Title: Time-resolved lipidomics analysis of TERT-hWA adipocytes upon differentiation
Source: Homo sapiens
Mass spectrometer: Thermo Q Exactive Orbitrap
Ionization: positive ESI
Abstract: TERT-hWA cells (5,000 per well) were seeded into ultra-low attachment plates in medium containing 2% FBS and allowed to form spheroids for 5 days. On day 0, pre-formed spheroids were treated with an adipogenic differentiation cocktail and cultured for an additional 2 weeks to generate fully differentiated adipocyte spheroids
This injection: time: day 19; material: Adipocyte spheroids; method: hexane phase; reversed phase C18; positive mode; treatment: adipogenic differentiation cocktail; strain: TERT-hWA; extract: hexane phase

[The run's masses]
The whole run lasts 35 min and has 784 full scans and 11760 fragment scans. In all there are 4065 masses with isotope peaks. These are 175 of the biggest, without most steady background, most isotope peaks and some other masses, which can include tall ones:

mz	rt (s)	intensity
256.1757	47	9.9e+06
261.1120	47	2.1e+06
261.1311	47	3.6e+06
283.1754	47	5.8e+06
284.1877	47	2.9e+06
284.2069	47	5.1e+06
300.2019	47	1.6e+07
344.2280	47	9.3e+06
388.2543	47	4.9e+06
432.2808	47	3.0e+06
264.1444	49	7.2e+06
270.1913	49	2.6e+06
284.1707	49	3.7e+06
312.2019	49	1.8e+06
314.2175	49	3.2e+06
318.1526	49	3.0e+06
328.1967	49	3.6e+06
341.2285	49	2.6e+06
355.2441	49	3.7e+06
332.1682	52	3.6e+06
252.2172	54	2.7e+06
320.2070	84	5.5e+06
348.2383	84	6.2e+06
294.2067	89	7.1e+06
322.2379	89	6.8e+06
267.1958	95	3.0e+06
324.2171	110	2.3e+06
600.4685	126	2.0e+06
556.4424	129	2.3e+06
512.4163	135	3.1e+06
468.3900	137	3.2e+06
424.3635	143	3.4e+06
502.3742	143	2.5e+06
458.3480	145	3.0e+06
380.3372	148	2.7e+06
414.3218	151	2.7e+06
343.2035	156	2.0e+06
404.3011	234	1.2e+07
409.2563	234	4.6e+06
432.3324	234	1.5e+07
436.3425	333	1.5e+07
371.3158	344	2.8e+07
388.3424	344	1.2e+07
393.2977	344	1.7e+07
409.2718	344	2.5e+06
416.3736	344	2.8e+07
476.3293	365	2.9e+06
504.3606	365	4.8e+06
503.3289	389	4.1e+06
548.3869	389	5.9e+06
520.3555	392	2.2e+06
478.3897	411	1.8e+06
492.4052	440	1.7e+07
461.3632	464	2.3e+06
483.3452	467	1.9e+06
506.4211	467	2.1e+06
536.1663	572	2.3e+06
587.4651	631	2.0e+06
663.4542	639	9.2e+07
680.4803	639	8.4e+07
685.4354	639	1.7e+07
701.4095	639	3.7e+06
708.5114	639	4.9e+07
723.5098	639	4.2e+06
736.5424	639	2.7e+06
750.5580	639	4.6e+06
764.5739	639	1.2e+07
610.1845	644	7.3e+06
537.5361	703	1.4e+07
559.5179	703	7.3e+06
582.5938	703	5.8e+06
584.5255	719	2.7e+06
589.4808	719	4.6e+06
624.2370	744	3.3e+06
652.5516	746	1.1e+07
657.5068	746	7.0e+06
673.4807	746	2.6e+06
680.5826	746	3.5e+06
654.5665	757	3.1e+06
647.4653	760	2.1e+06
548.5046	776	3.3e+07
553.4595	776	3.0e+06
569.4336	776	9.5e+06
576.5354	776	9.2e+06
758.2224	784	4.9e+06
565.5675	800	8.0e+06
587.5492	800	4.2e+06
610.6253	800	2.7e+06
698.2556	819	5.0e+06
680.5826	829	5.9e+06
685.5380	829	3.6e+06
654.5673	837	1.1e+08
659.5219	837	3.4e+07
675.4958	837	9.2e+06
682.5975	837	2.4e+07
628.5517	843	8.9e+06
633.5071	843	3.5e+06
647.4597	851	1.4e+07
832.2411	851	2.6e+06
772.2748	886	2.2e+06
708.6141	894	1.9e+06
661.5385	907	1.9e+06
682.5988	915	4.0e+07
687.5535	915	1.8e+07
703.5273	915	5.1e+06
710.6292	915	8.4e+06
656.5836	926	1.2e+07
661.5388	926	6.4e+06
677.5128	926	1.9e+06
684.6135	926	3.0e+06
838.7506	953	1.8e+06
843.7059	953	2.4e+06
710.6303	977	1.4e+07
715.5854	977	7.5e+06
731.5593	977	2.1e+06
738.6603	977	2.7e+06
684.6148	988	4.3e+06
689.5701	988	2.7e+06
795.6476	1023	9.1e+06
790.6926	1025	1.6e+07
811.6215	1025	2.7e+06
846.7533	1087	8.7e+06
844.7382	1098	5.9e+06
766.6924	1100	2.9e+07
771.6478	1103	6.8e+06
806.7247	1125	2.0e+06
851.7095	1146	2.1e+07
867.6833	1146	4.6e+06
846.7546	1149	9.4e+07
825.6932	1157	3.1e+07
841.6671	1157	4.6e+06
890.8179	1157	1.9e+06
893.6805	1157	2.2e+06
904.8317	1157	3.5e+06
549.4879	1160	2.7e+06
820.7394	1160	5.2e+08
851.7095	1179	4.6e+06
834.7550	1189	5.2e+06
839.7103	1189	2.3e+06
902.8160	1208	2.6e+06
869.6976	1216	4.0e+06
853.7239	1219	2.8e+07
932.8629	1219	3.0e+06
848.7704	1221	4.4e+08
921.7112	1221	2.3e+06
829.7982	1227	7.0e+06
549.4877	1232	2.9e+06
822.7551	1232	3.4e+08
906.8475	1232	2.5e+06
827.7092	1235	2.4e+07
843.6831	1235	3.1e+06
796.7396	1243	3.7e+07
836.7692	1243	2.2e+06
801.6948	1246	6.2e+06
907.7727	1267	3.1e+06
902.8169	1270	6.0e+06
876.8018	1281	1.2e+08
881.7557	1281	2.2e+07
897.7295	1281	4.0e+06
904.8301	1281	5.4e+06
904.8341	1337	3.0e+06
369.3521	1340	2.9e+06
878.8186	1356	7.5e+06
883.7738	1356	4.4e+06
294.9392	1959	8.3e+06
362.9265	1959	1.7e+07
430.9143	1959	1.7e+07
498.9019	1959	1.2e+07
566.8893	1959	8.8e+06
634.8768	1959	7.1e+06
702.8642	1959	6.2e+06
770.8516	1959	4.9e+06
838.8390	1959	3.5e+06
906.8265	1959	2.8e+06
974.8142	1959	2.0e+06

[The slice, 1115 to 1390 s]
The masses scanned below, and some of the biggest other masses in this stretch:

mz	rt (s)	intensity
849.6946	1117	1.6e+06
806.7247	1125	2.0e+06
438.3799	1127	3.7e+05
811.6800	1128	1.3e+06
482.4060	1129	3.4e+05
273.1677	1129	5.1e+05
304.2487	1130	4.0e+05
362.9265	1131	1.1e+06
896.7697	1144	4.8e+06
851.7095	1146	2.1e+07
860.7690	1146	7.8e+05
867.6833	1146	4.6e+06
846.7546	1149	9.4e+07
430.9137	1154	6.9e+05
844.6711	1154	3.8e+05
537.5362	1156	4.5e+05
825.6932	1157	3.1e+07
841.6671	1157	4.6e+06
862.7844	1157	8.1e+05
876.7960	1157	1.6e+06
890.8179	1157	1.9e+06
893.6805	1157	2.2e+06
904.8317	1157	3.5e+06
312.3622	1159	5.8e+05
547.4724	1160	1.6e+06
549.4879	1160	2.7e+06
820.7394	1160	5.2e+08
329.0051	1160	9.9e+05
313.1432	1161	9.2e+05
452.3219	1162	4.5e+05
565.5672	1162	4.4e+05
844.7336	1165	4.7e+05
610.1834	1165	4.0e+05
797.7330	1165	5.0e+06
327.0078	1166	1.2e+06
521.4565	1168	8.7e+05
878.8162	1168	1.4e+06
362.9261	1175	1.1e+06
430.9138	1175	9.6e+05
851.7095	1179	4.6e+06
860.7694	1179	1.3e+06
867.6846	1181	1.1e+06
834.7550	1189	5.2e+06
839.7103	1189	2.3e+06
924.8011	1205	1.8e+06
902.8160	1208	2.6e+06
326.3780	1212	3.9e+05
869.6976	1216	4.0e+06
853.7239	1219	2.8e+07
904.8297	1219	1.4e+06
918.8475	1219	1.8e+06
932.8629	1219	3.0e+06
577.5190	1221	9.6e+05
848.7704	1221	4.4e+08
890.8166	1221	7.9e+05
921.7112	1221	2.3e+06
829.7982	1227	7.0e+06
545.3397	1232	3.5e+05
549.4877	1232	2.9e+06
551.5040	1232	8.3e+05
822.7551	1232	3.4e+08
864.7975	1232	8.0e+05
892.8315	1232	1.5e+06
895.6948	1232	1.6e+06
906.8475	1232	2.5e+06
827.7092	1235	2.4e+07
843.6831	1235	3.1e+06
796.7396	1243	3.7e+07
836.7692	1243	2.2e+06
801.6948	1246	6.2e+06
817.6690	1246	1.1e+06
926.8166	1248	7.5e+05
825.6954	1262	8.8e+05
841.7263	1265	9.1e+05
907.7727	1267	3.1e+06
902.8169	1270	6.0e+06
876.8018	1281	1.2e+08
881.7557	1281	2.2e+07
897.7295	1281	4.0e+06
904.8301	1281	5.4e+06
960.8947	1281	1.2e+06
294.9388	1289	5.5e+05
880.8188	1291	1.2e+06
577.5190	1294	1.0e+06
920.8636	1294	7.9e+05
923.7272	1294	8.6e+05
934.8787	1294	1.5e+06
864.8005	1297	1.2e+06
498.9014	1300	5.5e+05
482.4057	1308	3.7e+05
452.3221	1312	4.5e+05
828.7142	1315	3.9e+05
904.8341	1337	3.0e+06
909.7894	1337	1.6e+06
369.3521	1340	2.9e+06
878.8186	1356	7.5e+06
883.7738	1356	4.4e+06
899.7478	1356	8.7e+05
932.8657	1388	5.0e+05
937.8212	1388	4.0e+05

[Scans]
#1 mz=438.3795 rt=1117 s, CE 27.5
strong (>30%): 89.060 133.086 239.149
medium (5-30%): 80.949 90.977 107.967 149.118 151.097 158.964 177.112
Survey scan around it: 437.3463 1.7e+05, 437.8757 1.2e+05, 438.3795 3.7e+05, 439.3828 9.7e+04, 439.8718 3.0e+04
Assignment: C23H52NO6+; most likely C23H48O6 as [M+NH4]+. No structure assigned. Estimated probability 0.86. Likely class: Organooxygen compounds.
Assigned peaks:
- 149.118: C7H17O3+
- 151.097: C6H15O4+
- 239.149: C10H23O6+
Possible structures for C23H48O6 [M+NH4]+ (probability):
- 2-[2-[2-[2-(2-tridecoxyethoxy)ethoxy]ethoxy]ethoxy]ethanol, CCCCCCCCCCCCCOCCOCCOCCOCCOCCO 13%
- CCCCCCCCCCCC(C)OCCOCCOCCOCCOCCO (in silico) 8%
- CCCCCCCC(CCCCC)OCCOCCOCCOCCOCCO 3%
- other 76%

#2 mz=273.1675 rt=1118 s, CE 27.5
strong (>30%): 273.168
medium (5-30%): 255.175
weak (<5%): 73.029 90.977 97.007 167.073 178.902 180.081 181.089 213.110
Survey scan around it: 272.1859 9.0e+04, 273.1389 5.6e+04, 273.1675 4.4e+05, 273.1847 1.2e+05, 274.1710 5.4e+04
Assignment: Composition C12H26NaO5+; not identified further. Another ion of the same compound would help confirm this.

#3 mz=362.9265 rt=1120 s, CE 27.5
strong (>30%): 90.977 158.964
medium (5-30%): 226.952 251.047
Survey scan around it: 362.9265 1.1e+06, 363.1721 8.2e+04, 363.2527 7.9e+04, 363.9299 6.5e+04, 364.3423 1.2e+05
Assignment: Reads as salt cluster ion. Estimated probability 0.94.

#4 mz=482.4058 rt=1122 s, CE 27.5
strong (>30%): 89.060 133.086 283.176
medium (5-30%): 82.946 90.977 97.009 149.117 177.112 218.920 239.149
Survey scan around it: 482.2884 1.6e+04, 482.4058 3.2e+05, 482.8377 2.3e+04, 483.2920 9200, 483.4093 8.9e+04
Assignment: C25H56NO7+; most likely C25H52O7 as [M+NH4]+. No structure assigned. Estimated probability 0.90. Likely class: Organooxygen compounds.
Assigned peaks:
- 149.117: C7H17O3+
- 239.149: C10H23O6+
- 283.176: C12H27O7+
Possible structures for C25H52O7 [M+NH4]+ (probability):
- CCCCCCCCCCCCCOCCOCCOCCOCCOCCOCCO 27%
- CCCCCCCCCCCC(C)OCCOCCOCCOCCOCCOCCO (in silico) 8%
- other 65%

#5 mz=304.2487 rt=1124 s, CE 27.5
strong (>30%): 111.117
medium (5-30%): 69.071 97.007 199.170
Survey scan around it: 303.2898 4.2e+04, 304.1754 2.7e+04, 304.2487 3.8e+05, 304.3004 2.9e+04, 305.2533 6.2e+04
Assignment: Likely 2,2,4-Trimethyl-1,3-pentadienol diisobutyrate, CC(C)C(=O)OCC(C)(C)C(OC(=O)C(C)C)C(C)C (C16H30O4, [M+NH4]+). Estimated probability 0.88.
Assigned peaks:
- 69.071: C5H9+
- 111.117: C8H15+
- 199.170: C12H23O2+
Possible structures for C16H30O4 [M+NH4]+ (probability):
- 2,2,4-Trimethyl-1,3-pentadienol diisobutyrate, CC(C)C(=O)OCC(C)(C)C(OC(=O)C(C)C)C(C)C 88%
- (3-butanoyloxy-2,2,4-trimethylpentyl) butanoate, CCCC(=O)OCC(C)(C)C(OC(=O)CCC)C(C)C 4%
- other 8%

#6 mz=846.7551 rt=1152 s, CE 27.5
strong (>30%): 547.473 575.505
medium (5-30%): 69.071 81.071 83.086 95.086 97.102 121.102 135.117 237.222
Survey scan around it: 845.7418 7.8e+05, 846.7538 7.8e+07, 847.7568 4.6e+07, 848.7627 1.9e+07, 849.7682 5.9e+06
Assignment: [M+NH4]+ of TG 50:3, C53H96O6 (rule-based lipid annotation).
Assigned peaks:
- 69.071: C5H9+
- 81.071: C6H9+
- 83.086: C6H11+
- 95.086: C7H11+
- 97.102: C7H13+
- 121.102: C9H13+
- 135.117: C10H15+
- 237.222: C16H29O+
- 547.473: C35H63O4+
- 575.505: C37H67O4+

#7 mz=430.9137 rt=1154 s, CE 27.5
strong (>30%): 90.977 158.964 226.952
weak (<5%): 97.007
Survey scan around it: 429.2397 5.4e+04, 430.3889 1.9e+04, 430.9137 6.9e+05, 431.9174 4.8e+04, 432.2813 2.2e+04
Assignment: Reads as salt cluster ion. Estimated probability 0.84.

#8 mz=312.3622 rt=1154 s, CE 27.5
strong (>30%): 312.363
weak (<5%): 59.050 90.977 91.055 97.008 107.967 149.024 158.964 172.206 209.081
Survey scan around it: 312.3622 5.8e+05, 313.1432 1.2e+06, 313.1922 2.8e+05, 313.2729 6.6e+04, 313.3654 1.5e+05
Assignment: Tentative composition C21H46N+. A better scan would help confirm this.

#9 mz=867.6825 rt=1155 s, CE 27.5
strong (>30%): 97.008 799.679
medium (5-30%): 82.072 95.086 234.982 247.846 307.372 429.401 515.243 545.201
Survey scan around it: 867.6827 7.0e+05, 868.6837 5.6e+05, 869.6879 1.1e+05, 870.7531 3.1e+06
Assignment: Appears at about the same time as scan 6, and the two masses fit one molecule, C53H96O6, as [M+NH4]+ there and [M+K]+ here. The ion is then C53H96KO6+.

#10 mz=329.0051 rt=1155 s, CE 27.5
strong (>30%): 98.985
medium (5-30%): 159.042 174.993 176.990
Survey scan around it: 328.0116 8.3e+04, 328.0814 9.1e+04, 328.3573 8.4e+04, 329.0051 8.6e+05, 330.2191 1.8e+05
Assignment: Tentative composition C9H19Cl3O4P+. What was isolated is the M+2 isotope of that ion.

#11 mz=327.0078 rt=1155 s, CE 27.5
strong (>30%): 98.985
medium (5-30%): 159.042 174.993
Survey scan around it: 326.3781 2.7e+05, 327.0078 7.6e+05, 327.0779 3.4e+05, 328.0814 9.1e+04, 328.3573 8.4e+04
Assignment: Tentative composition C9H19Cl3O4P+.

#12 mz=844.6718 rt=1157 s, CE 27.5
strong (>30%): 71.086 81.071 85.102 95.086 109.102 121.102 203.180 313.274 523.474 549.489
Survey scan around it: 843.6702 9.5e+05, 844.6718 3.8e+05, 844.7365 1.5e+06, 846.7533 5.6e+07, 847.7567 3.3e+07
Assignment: By mass alone: 121.102 C9H13+, 109.102 C8H13+, 95.086 C7H11+, 85.102 C6H13+, 81.071 C6H9+. Formula: undetermined. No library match. The spectrum may be mixed.

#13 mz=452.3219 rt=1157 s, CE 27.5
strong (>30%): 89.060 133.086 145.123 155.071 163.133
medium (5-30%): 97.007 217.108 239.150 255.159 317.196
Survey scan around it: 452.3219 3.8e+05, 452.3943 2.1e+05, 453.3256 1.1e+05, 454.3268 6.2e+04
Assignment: Likely Bis[2-(2-butoxyethoxy)ethyl] hexandioate, CCCCOCCOCCOC(=O)CCCCC(=O)OCCOCCOCCCC (C22H42O8, [M+NH4]+). Estimated probability 0.71.
Assigned peaks:
- 89.060: C4H9O2+
- 133.086: C6H13O3+
- 145.123: C8H17O2+
- 155.071: C8H11O3+
- 163.133: C8H19O3+
- 217.108: C10H17O5+
- 239.150: C10H23O6+
Possible structures for C22H42O8 [M+NH4]+ (probability):
- Bis[2-(2-butoxyethoxy)ethyl] hexandioate, CCCCOCCOCCOC(=O)CCCCC(=O)OCCOCCOCCCC 71%
- other 29%

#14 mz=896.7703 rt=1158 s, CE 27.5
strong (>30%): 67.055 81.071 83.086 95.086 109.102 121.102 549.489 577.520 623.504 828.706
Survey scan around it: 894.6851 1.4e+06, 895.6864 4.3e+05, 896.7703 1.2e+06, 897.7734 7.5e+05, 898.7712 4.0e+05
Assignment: C57H102NO6+; most likely C57H98O6 as [M+NH4]+. No structure assigned. Estimated probability 0.99. Likely class: Glycerolipids.
Assigned peaks:
- 67.055: C5H7+
- 81.071: C6H9+
- 83.086: C6H11+
- 95.086: C7H11+
- 109.102: C8H13+
- 121.102: C9H13+
- 549.489: C35H65O4+
- 577.520: C37H69O4+
- 623.504: C41H67O4+

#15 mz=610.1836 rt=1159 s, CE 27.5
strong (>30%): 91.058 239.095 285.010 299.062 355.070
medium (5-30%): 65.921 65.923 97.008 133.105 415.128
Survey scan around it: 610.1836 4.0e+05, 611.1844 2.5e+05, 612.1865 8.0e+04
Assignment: Reads as siloxane background ion. Estimated probability 0.95.

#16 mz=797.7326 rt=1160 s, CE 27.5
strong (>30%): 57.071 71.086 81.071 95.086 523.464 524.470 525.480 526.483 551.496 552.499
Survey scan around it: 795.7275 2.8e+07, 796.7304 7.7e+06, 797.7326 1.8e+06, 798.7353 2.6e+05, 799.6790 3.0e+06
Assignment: Tentative composition C48H97N2O6+. Another ion of the same compound would help confirm this.

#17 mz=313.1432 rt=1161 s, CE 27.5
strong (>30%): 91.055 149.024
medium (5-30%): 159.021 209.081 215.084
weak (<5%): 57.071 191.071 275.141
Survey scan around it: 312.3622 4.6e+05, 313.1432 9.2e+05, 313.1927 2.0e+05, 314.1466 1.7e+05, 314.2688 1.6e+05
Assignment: Likely Benzyl butyl phthalate, CCCCOC(=O)c1ccccc1C(=O)OCc1ccccc1 or a close isomer (C19H20O4, [M+H]+). Estimated probability 0.83.
Assigned peaks:
- 57.071: C4H9+
- 91.055: C7H7+
- 149.024: C8H5O3+
- 191.071: C11H11O3+
- 209.081: C11H13O4+

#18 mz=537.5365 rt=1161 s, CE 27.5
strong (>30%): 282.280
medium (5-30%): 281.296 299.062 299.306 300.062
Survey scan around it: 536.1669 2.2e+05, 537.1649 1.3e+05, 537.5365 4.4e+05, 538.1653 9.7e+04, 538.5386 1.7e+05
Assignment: Tentative composition C34H69N2O2+. This spectrum alone may not be enough to confirm it. Estimated probability 0.84.
Assigned peaks:
- 281.296: C18H37N2+
- 282.280: C18H36NO+
- 299.306: C18H39N2O+
Possible structures for C34H68N2O2 [M+H]+ (probability):
- N-[2-(hexadecanoylamino)ethyl]hexadecanamide, CCCCCCCCCCCCCCCC(=O)NCCNC(=O)CCCCCCCCCCCCCCC 48%
- other 52%

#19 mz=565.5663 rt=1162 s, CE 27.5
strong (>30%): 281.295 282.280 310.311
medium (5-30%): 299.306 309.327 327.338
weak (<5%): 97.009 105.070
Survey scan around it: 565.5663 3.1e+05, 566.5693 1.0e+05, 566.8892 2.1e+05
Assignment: Likely N-[2-(hexadecanoylamino)ethyl]octadecanamide, CCCCCCCCCCCCCCCCCC(=O)NCCNC(=O)CCCCCCCCCCCCCCC or a close isomer (C36H72N2O2, [M+H]+). Estimated probability 0.73. Likely class: Fatty Acyls.
Assigned peaks:
- 105.070: C8H9+
- 281.295: C18H37N2+
- 282.280: C18H36NO+
- 299.306: C18H39N2O+
- 309.327: C20H41N2+
- 310.311: C20H40NO+
- 327.338: C20H43N2O+

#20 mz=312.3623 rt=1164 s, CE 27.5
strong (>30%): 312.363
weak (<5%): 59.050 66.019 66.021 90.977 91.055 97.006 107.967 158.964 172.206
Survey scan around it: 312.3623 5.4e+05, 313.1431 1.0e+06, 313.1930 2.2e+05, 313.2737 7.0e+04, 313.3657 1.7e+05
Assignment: Tentative composition C21H46N+. A better scan would help confirm this.

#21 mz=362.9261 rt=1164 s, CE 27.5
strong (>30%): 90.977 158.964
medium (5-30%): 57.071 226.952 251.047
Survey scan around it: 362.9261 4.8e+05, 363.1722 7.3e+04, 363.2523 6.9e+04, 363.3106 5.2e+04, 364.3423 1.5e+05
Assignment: Reads as salt cluster ion. Estimated probability 0.94.

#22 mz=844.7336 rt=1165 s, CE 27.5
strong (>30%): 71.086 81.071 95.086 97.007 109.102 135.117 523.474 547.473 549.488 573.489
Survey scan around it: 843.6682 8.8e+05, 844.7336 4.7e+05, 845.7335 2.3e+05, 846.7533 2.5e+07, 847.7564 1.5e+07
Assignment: By mass alone: 135.117 C10H15+, 109.102 C8H13+, 95.086 C7H11+, 81.071 C6H9+, 71.086 C5H11+. Formula: undetermined. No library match.

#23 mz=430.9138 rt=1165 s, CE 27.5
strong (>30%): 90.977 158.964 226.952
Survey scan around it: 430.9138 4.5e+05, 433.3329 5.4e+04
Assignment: Reads as salt cluster ion. Estimated probability 0.84.

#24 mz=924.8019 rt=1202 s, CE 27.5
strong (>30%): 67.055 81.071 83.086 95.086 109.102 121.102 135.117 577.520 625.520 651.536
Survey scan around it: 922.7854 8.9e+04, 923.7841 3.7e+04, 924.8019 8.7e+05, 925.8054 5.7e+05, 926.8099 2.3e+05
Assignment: Lipid: TG 56:6 (C59H102O6, [M+NH4]+).
Assigned peaks:
- 67.055: C5H7+
- 81.071: C6H9+
- 83.086: C6H11+
- 95.086: C7H11+
- 109.102: C8H13+
- 121.102: C9H13+
- 135.117: C10H15+
- 577.520: C37H69O4+
- 625.520: C41H69O4+
- 651.536: C43H71O4+

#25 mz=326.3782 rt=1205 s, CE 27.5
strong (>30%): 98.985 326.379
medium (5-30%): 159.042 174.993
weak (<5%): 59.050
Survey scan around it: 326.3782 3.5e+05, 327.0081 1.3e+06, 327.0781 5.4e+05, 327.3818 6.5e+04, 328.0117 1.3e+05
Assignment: Tentative composition C22H48N+.

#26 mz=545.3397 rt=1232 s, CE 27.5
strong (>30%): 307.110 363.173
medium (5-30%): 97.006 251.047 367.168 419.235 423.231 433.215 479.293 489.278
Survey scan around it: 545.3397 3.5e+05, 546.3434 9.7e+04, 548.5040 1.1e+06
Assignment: Formula candidates: C32H50O5P+ 0.57. If C32H50O5P+: fragment formulas: 489.278 C28H42O5P+, 479.293 C27H44O5P+, 433.215 C24H34O5P+, 423.231 C23H36O5P+, 419.235 C24H36O4P+, 367.168 C19H28O5P+, 363.173 C20H28O4P+, 307.110 C16H20O4P+, 251.047 C12H12O4P+, 97.006 CH6O3P+. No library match.

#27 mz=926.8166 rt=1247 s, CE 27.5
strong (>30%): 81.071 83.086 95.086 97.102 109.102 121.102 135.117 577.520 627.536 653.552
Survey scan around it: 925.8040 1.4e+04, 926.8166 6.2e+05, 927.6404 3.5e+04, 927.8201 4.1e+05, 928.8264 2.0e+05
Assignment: Composition C59H108NO6+; not identified further. Estimated probability 1.00.
Assigned peaks:
- 81.071: C6H9+
- 83.086: C6H11+
- 95.086: C7H11+
- 97.102: C7H13+
- 109.102: C8H13+
- 121.102: C9H13+
- 135.117: C10H15+
- 577.520: C37H69O4+
- 627.536: C41H71O4+
- 653.552: C43H73O4+

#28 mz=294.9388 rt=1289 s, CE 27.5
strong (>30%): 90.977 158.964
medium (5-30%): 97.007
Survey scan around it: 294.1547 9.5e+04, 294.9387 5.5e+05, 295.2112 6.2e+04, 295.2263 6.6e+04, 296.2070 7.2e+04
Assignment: Reads as salt cluster ion. Estimated probability 0.80.

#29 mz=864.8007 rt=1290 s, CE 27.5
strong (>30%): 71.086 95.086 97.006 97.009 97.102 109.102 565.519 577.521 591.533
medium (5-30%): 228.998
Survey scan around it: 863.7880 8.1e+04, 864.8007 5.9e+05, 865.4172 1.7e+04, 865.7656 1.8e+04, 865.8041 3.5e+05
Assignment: Composition C54H106NO6+; not identified further.

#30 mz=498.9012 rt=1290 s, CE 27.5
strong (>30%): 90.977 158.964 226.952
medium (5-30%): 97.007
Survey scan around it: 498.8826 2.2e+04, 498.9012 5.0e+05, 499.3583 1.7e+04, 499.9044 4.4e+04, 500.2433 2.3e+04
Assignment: Reads as salt cluster ion. Estimated probability 0.96.

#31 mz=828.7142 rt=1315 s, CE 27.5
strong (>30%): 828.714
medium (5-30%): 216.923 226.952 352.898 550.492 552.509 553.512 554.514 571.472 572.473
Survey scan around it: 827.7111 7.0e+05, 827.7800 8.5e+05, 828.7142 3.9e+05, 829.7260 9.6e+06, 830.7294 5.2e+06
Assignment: Tentative composition C51H96NaO6+. What was isolated is the M+1 isotope of that ion.

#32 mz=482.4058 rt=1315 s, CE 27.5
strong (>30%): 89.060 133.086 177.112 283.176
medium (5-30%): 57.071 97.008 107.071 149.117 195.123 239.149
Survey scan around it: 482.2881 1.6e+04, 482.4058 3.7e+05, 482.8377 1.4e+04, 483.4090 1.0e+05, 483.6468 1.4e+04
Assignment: C25H56NO7+; most likely C25H52O7 as [M+NH4]+. No structure assigned. Estimated probability 0.90.
Assigned peaks:
- 57.071: C4H9+
- 107.071: C4H11O3+
- 149.117: C7H17O3+
- 195.123: C8H19O5+
- 239.149: C10H23O6+
- 283.176: C12H27O7+
Possible structures for C25H52O7 [M+NH4]+ (probability):
- CCCCCCCCCCCCCOCCOCCOCCOCCOCCOCCO 27%
- CCCCCCCCCCCC(C)OCCOCCOCCOCCOCCOCCO (in silico) 8%
- other 65%

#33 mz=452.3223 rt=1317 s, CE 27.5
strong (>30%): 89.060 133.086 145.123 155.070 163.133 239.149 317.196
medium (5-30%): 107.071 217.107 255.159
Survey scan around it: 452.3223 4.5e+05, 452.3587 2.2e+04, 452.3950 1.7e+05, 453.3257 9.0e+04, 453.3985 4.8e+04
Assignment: Likely Bis[2-(2-butoxyethoxy)ethyl] hexandioate, CCCCOCCOCCOC(=O)CCCCC(=O)OCCOCCOCCCC (C22H42O8, [M+NH4]+). Estimated probability 0.72.
Assigned peaks:
- 89.060: C4H9O2+
- 107.071: C4H11O3+
- 133.086: C6H13O3+
- 145.123: C8H17O2+
- 155.070: C8H11O3+
- 163.133: C8H19O3+
- 217.107: C10H17O5+
- 239.149: C10H23O6+
Possible structures for C22H42O8 [M+NH4]+ (probability):
- Bis[2-(2-butoxyethoxy)ethyl] hexandioate, CCCCOCCOCCOC(=O)CCCCC(=O)OCCOCCOCCCC 72%
- other 28%

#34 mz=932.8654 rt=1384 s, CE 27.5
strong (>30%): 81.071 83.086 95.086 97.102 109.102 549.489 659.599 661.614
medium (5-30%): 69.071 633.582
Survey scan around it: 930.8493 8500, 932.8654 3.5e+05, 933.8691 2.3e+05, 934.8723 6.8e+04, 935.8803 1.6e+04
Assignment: Level 3: TG 56:2 | C59H110O6 | [M+NH4]+.
Assigned peaks:
- 69.071: C5H9+
- 81.071: C6H9+
- 83.086: C6H11+
- 95.086: C7H11+
- 97.102: C7H13+
- 109.102: C8H13+
- 549.489: C35H65O4+
- 633.582: C41H77O4+
- 659.599: C43H79O4+
- 661.614: C43H81O4+

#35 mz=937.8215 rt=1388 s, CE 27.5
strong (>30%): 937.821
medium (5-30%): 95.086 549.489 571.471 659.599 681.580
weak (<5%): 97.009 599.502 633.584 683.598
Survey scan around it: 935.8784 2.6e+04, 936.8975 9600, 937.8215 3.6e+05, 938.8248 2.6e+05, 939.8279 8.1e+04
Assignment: Comes out with scan 34, and together they fit one molecule, C59H110O6, as [M+NH4]+ there and [M+Na]+ here. So this ion is probably C59H110NaO6+.
Assigned peaks:
- 95.086: C7H11+
- 571.471: C35H64NaO4+
- 599.502: C37H68NaO4+
- 681.580: C43H78NaO4+
- 937.821: C59H110NaO6+ precursor

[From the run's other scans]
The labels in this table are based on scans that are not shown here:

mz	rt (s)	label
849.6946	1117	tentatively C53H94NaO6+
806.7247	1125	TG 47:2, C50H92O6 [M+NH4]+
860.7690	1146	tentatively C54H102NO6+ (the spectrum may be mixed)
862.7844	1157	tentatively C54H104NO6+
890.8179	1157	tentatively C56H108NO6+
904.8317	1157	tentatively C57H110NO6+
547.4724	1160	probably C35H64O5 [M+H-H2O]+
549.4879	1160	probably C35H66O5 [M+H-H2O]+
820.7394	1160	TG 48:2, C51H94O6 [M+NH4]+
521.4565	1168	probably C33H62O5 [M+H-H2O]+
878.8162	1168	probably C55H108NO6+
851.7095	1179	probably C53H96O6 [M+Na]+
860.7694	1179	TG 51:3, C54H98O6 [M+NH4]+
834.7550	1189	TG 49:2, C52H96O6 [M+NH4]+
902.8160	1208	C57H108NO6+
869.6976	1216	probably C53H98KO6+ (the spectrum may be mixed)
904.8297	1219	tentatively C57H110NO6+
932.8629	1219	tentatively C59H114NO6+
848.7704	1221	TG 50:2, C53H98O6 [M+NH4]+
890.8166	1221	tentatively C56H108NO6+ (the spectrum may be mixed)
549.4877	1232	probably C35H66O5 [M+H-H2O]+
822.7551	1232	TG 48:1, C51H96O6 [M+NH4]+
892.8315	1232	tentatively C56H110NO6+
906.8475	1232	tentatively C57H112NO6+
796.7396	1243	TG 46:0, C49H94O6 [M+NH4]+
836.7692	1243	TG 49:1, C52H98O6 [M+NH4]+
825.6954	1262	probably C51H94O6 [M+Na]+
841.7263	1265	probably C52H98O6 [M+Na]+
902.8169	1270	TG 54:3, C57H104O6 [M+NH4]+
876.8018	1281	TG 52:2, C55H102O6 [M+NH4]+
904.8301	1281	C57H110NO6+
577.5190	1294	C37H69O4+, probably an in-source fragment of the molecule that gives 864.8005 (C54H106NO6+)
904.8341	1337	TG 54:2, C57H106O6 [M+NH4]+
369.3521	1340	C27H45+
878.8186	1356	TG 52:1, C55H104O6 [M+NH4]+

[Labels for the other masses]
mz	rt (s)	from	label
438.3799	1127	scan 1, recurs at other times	probably C23H48O6 [M+NH4]+ (perhaps background, or a peak's tail)
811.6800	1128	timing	probably [M+Na]+ of the molecule that gives 806.7247 (TG 47:2)
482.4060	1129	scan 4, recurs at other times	probably C25H52O7 [M+NH4]+ (perhaps background, or a peak's tail)
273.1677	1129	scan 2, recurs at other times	probably C12H26NaO5+ (perhaps background, or a peak's tail)
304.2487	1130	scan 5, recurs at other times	likely 2,2,4-Trimethyl-1,3-pentadienol diisobutyrate, C16H30O4 [M+NH4]+, usually a lab contaminant (perhaps background, or a peak's tail)
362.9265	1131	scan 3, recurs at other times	probably a salt cluster ion (perhaps background, or a peak's tail)
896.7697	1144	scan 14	probably C57H98O6 [M+NH4]+
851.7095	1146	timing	probably [M+Na]+ of the molecule that gives 846.7546 (TG 50:3)
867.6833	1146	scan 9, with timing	probably [M+K]+ of the molecule that gives 846.7546 (TG 50:3)
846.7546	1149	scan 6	TG 50:3, C53H96O6 [M+NH4]+
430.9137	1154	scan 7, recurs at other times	probably a salt cluster ion (perhaps background, or a peak's tail)
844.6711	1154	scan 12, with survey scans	probably an isotope peak of 841.6671
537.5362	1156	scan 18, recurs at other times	tentatively C34H69N2O2+ (perhaps background, or a peak's tail)
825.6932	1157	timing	probably [M+Na]+ of the molecule that gives 820.7394 (TG 48:2)
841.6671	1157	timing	probably [M+K]+ of the molecule that gives 820.7394 (TG 48:2)
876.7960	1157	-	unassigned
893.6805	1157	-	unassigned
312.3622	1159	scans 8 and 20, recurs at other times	tentatively C21H46N+ (perhaps background, or a peak's tail)
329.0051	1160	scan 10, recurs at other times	perhaps an isotope peak of C9H19Cl3O4P+ (perhaps background, or a peak's tail)
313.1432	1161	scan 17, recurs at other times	likely Benzyl butyl phthalate or an isomer, C19H20O4 [M+H]+, usually a lab contaminant (perhaps background, or a peak's tail)
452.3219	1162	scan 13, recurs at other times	likely Bis[2-(2-butoxyethoxy)ethyl] hexandioate, C22H42O8 [M+NH4]+, usually a lab contaminant (perhaps background, or a peak's tail)
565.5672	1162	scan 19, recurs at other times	likely N-[2-(hexadecanoylamino)ethyl]octadecanamide or an isomer, C36H72N2O2 [M+H]+, usually a lab contaminant (perhaps background, or a peak's tail)
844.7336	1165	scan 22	unassigned
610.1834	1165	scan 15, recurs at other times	probably a siloxane background ion (perhaps background, or a peak's tail)
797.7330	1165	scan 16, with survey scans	probably an isotope peak of 794.7240, and not the ion that its scan alone suggests
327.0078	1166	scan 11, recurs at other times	tentatively C9H19Cl3O4P+ (perhaps background, or a peak's tail)
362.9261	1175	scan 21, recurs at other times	probably a salt cluster ion (perhaps background, or a peak's tail)
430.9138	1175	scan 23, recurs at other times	probably a salt cluster ion (perhaps background, or a peak's tail)
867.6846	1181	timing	probably [M+K]+ of the molecule that gives 851.7095 (C53H96O6)
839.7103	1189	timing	probably [M+Na]+ of the molecule that gives 834.7550 (TG 49:2)
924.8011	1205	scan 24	TG 56:6, C59H102O6 [M+NH4]+
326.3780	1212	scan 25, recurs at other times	tentatively C22H48N+ (perhaps background, or a peak's tail)
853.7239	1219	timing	probably [M+Na]+ of the molecule that gives 848.7704 (TG 50:2)
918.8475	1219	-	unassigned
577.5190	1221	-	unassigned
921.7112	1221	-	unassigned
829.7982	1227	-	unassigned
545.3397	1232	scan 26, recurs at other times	unassigned (perhaps background, or a peak's tail)
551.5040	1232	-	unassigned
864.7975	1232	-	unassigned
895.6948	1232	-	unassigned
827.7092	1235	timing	probably [M+Na]+ of the molecule that gives 822.7551 (TG 48:1)
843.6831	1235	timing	probably [M+K]+ of the molecule that gives 822.7551 (TG 48:1)
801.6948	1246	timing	probably [M+Na]+ of the molecule that gives 796.7396 (TG 46:0)
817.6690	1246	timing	probably [M+K]+ of the molecule that gives 796.7396 (TG 46:0)
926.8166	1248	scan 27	C59H108NO6+
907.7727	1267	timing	probably [M+Na]+ of the molecule that gives 902.8169 (TG 54:3)
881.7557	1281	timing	probably [M+Na]+ of the molecule that gives 876.8018 (TG 52:2)
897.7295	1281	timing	probably [M+K]+ of the molecule that gives 876.8018 (TG 52:2)
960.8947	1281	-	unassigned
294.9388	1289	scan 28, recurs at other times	probably a salt cluster ion (perhaps background, or a peak's tail)
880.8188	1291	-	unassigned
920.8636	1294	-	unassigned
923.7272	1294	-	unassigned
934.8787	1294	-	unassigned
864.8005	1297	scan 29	probably C54H106NO6+
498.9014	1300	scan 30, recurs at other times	probably a salt cluster ion (perhaps background, or a peak's tail)
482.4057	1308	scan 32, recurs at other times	probably C25H52O7 [M+NH4]+ (perhaps background, or a peak's tail)
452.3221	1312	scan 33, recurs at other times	likely Bis[2-(2-butoxyethoxy)ethyl] hexandioate, C22H42O8 [M+NH4]+, usually a lab contaminant (perhaps background, or a peak's tail)
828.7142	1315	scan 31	perhaps an isotope peak of C51H96NaO6+
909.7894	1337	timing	probably [M+Na]+ of the molecule that gives 904.8341 (TG 54:2)
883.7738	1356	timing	probably [M+Na]+ of the molecule that gives 878.8186 (TG 52:1)
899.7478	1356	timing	probably [M+K]+ of the molecule that gives 878.8186 (TG 52:1)
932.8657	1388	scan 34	TG 56:2, C59H110O6 [M+NH4]+
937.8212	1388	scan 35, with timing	probably [M+Na]+ of the molecule that gives 932.8657 (TG 56:2)

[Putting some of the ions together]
- At 1125 s, 2 masses probably come from one molecule, TG 47:2 (C50H92O6): 806.7247 [M+NH4]+ and 811.6800 [M+Na]+.
- At 1149 s, 3 masses probably come from one molecule, TG 50:3 (C53H96O6): 846.7546 [M+NH4]+, 851.7095 [M+Na]+ and 867.6833 [M+K]+.
- At 1160 s, 3 masses probably come from one molecule, TG 48:2 (C51H94O6): 820.7394 [M+NH4]+, 825.6932 [M+Na]+ and 841.6671 [M+K]+.
- At 1179 s, 2 masses probably come from one molecule, C53H96O6: 851.7095 [M+Na]+ and 867.6846 [M+K]+.
- At 1189 s, 2 masses probably come from one molecule, TG 49:2 (C52H96O6): 834.7550 [M+NH4]+ and 839.7103 [M+Na]+.
- At 1221 s, 2 masses probably come from one molecule, TG 50:2 (C53H98O6): 848.7704 [M+NH4]+ and 853.7239 [M+Na]+.
- At 1232 s, 3 masses probably come from one molecule, TG 48:1 (C51H96O6): 822.7551 [M+NH4]+, 827.7092 [M+Na]+ and 843.6831 [M+K]+.
- At 1243 s, 3 masses probably come from one molecule, TG 46:0 (C49H94O6): 796.7396 [M+NH4]+, 801.6948 [M+Na]+ and 817.6690 [M+K]+.
- At 1270 s, 2 masses probably come from one molecule, TG 54:3 (C57H104O6): 902.8169 [M+NH4]+ and 907.7727 [M+Na]+.
- At 1281 s, 3 masses probably come from one molecule, TG 52:2 (C55H102O6): 876.8018 [M+NH4]+, 881.7557 [M+Na]+ and 897.7295 [M+K]+.
- At 1337 s, 2 masses probably come from one molecule, TG 54:2 (C57H106O6): 904.8341 [M+NH4]+ and 909.7894 [M+Na]+.
- At 1356 s, 3 masses probably come from one molecule, TG 52:1 (C55H104O6): 878.8186 [M+NH4]+, 883.7738 [M+Na]+ and 899.7478 [M+K]+.
- At 1388 s, 2 masses probably come from one molecule, TG 56:2 (C59H110O6): 932.8657 [M+NH4]+ and 937.8212 [M+Na]+.